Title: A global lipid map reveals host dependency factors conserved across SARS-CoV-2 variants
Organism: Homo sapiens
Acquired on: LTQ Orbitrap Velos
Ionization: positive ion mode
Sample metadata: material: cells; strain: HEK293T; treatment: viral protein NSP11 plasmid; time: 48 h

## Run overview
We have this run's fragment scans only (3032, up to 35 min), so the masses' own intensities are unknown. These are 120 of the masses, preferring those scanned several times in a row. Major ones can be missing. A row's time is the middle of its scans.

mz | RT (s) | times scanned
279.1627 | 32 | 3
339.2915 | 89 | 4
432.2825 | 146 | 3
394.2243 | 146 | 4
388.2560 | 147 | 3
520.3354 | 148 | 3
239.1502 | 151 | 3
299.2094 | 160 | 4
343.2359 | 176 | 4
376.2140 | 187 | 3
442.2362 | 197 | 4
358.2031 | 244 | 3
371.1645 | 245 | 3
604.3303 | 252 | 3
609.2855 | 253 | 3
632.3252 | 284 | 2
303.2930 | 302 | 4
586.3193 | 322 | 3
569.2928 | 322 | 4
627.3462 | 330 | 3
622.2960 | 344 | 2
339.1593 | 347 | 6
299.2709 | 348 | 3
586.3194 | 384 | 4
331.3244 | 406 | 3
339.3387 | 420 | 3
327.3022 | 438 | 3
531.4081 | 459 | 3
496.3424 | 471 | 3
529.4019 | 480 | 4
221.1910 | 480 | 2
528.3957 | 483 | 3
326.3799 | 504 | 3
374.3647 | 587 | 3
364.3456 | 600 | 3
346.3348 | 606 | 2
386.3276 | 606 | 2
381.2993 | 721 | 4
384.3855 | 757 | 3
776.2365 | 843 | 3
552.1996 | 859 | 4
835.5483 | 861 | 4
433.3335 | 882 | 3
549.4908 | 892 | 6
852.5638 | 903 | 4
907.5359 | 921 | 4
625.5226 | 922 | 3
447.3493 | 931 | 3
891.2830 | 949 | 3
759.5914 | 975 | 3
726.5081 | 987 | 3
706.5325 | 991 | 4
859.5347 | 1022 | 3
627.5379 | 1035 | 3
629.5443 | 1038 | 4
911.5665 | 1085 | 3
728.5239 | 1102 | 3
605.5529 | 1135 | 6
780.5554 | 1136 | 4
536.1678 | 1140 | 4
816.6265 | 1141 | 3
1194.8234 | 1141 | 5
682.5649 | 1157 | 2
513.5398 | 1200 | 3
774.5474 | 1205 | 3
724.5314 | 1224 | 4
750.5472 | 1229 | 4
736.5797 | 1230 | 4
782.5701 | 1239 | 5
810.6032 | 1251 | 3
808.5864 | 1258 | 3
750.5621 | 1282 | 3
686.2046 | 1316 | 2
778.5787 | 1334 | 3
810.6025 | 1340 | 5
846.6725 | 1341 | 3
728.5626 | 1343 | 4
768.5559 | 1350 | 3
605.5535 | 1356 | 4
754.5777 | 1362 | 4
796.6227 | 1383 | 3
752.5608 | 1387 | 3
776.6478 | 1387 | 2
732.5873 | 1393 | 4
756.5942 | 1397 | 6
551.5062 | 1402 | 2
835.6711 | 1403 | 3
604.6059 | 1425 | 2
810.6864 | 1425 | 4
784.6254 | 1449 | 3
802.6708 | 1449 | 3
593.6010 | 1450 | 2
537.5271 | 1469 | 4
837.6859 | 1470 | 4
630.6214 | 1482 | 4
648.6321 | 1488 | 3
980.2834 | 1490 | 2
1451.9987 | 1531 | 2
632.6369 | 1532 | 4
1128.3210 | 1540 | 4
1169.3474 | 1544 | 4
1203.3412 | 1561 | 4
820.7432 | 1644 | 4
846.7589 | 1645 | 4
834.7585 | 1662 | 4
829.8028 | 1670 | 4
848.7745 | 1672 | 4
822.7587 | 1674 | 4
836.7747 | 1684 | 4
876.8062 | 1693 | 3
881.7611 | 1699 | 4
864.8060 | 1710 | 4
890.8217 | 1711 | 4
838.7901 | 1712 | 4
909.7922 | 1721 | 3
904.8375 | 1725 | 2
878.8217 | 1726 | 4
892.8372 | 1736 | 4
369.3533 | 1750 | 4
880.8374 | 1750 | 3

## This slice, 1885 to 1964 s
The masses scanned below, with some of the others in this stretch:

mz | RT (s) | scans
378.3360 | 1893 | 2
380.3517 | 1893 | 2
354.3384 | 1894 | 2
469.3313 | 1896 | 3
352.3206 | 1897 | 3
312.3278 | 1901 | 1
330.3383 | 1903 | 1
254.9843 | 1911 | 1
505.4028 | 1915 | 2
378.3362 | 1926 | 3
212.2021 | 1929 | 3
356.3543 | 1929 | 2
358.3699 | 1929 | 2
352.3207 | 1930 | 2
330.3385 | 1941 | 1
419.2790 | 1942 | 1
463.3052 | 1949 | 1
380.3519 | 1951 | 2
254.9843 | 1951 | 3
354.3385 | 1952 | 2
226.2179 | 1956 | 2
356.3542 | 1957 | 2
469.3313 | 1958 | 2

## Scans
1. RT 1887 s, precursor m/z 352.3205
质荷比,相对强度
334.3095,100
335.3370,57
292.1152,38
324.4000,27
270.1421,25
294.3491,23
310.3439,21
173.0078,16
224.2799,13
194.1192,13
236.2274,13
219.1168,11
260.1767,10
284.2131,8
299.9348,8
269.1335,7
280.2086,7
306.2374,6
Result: Composition C20H43NNaO2+; not identified further. This ion alone may not settle the call. Much of the strong signal is not assigned to this ion.

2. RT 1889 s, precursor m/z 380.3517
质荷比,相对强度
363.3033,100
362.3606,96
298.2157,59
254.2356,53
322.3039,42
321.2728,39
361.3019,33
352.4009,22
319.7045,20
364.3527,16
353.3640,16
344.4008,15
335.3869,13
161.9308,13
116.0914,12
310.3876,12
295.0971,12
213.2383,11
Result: Tentative composition C22H47NNaO2+. This ion alone may not settle the call. Much of the strong signal is not assigned to this ion.

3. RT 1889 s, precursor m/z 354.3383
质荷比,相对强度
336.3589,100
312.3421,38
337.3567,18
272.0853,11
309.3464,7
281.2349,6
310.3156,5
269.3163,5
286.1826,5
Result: Tentative composition C22H44NO2+. Much of the strong signal is not assigned to this ion.

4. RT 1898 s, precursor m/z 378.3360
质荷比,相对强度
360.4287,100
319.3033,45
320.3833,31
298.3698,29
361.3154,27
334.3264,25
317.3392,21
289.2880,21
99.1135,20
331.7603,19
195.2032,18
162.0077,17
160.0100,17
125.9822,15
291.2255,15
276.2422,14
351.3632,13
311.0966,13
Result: Tentative composition C22H45NNaO2+. This ion alone may not settle the call. Much of the strong signal is not assigned to this ion.

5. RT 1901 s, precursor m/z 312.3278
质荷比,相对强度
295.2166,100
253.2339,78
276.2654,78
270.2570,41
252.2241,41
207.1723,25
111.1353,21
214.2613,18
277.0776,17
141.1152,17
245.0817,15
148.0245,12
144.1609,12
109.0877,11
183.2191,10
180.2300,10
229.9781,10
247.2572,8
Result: Tentative composition C20H42NO+. This ion alone may not settle the call. Much of the strong signal is not assigned to this ion.

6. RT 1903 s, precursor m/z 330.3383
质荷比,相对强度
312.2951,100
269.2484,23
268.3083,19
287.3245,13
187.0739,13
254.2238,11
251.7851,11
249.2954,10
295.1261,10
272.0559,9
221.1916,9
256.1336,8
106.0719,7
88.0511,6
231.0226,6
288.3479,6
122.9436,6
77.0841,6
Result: Tentative composition C20H44NO2+. This scan alone may not settle the call. Much of the strong signal is not assigned to this ion.

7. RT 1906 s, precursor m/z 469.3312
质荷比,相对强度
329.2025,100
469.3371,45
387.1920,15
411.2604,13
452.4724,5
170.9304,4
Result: Tentative composition C28H46NaO4+. This scan alone may not settle the call. Much of the strong signal is not assigned to this ion.

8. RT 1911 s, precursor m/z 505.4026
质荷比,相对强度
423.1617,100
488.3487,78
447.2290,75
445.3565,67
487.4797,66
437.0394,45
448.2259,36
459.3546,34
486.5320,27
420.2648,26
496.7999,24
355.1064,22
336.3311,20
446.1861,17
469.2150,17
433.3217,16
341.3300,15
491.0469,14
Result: Tentative composition C30H53N2O4+. This scan alone may not settle the call. Much of the strong signal is not assigned to this ion.

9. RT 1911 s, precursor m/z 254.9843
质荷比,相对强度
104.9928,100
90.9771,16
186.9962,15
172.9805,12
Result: Likely salt cluster ion: C5H7O6Na4+. Confidence 0.97.

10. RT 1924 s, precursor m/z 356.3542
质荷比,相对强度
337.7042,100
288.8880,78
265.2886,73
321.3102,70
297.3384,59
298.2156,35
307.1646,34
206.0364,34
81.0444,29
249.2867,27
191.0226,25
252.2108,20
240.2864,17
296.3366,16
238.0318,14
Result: Tentative composition C22H46NO2+. This scan alone may not settle the call.

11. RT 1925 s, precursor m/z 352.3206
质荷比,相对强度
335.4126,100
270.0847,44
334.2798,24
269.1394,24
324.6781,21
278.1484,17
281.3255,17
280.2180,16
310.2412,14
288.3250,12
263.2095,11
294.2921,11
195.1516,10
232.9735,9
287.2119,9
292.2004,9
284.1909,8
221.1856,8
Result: Tentative composition C20H43NNaO2+. This ion alone may not settle the call. Much of the strong signal is not assigned to this ion.

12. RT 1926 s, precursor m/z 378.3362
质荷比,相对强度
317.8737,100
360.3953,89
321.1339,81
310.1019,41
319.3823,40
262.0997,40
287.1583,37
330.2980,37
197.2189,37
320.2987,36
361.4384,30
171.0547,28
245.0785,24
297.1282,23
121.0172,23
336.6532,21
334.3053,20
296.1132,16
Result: Composition C22H45NNaO2+; not identified further. This ion alone may not settle the call. Much of the strong signal is not assigned to this ion.

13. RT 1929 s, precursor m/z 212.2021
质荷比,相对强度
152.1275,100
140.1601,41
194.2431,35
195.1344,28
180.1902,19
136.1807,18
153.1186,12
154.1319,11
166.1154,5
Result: Tentative composition C13H26NO+. This scan alone may not settle the call. Much of the strong signal is not assigned to this ion.

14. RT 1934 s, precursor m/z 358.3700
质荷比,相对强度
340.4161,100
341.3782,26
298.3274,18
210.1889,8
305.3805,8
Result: Tentative composition C22H48NO2+. This scan alone may not settle the call.

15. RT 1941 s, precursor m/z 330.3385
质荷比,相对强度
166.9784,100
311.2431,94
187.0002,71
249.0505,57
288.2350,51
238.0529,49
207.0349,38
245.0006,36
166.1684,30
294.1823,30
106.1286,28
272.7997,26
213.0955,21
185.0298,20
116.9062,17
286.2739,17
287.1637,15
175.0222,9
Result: Tentative composition C20H44NO2+. This scan alone may not settle the call. Much of the strong signal is not assigned to this ion.

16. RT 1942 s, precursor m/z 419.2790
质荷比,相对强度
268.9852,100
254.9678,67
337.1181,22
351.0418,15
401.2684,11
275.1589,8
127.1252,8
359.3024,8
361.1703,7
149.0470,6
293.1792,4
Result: Neutral losses: H2O to 401.2684. Low-mass fragments fit 149.0470 C6H5N4O+.

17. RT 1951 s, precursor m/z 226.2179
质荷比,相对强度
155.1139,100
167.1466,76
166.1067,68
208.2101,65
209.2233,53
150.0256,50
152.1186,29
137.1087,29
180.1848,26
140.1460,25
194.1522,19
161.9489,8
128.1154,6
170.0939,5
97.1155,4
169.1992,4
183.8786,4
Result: Tentative composition C14H28NO+. This scan alone may not settle the call. Much of the strong signal is not assigned to this ion.

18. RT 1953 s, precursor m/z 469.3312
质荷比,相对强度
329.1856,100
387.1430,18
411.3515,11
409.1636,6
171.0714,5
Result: Tentative composition C28H46NaO4+. This scan alone may not settle the call. Much of the strong signal is not assigned to this ion.

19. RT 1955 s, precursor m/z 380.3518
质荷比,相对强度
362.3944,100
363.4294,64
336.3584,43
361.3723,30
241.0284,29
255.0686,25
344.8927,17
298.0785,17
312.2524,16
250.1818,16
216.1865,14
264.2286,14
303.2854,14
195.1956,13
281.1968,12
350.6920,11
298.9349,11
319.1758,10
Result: Tentative composition C22H47NNaO2+. This ion alone may not settle the call.

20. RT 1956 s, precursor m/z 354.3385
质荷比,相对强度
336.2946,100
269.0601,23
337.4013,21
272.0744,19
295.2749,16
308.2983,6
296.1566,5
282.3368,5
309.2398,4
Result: Tentative composition C22H44NO2+. This scan alone may not settle the call. Much of the strong signal is not assigned to this ion.

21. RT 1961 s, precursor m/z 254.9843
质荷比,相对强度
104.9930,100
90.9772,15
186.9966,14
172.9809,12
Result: Likely salt cluster ion: C5H7O6Na4+. Confidence 0.97.

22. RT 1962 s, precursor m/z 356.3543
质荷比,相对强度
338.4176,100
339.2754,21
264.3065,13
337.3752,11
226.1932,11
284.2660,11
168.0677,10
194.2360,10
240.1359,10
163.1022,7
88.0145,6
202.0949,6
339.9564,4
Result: Tentative composition C22H46NO2+. Much of the strong signal is not assigned to this ion.

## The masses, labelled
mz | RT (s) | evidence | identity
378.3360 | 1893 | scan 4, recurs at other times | tentatively C22H45NNaO2+ (the spectrum may be mixed) (perhaps background, or a peak's tail)
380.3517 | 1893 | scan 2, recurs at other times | tentatively C22H47NNaO2+ (the spectrum may be mixed) (perhaps background, or a peak's tail)
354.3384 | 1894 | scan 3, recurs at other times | tentatively C22H44NO2+ (the spectrum may be mixed) (perhaps background, or a peak's tail)
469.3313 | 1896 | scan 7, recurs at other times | tentatively C28H46NaO4+ (the spectrum may be mixed) (perhaps background, or a peak's tail)
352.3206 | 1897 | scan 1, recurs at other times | probably C20H43NNaO2+ (the spectrum may be mixed) (perhaps background, or a peak's tail)
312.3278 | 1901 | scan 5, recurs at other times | tentatively C20H42NO+ (the spectrum may be mixed) (perhaps background, or a peak's tail)
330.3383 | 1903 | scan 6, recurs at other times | tentatively C20H44NO2+ (the spectrum may be mixed) (perhaps background, or a peak's tail)
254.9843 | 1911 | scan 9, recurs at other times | probably a salt cluster ion (perhaps background, or a peak's tail)
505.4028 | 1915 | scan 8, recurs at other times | tentatively C30H53N2O4+ (the spectrum may be mixed) (perhaps background, or a peak's tail)
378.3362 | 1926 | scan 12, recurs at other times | probably C22H45NNaO2+ (the spectrum may be mixed) (perhaps background, or a peak's tail)
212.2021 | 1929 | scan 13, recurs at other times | tentatively C13H26NO+ (the spectrum may be mixed) (perhaps background, or a peak's tail)
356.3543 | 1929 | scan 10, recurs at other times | tentatively C22H46NO2+ (perhaps background, or a peak's tail)
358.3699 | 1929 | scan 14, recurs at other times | tentatively C22H48NO2+ (perhaps background, or a peak's tail)
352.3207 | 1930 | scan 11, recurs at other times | tentatively C20H43NNaO2+ (the spectrum may be mixed) (perhaps background, or a peak's tail)
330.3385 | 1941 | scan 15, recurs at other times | tentatively C20H44NO2+ (the spectrum may be mixed) (perhaps background, or a peak's tail)
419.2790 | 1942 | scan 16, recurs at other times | not assigned (perhaps background, or a peak's tail)
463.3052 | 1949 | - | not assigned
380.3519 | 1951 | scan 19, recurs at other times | tentatively C22H47NNaO2+ (perhaps background, or a peak's tail)
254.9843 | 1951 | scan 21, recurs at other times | probably a salt cluster ion (perhaps background, or a peak's tail)
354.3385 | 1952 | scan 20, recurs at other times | tentatively C22H44NO2+ (the spectrum may be mixed) (perhaps background, or a peak's tail)
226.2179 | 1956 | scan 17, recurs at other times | tentatively C14H28NO+ (the spectrum may be mixed) (perhaps background, or a peak's tail)
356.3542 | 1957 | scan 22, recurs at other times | tentatively C22H46NO2+ (the spectrum may be mixed) (perhaps background, or a peak's tail)
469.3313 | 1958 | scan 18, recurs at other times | tentatively C28H46NaO4+ (the spectrum may be mixed) (perhaps background, or a peak's tail)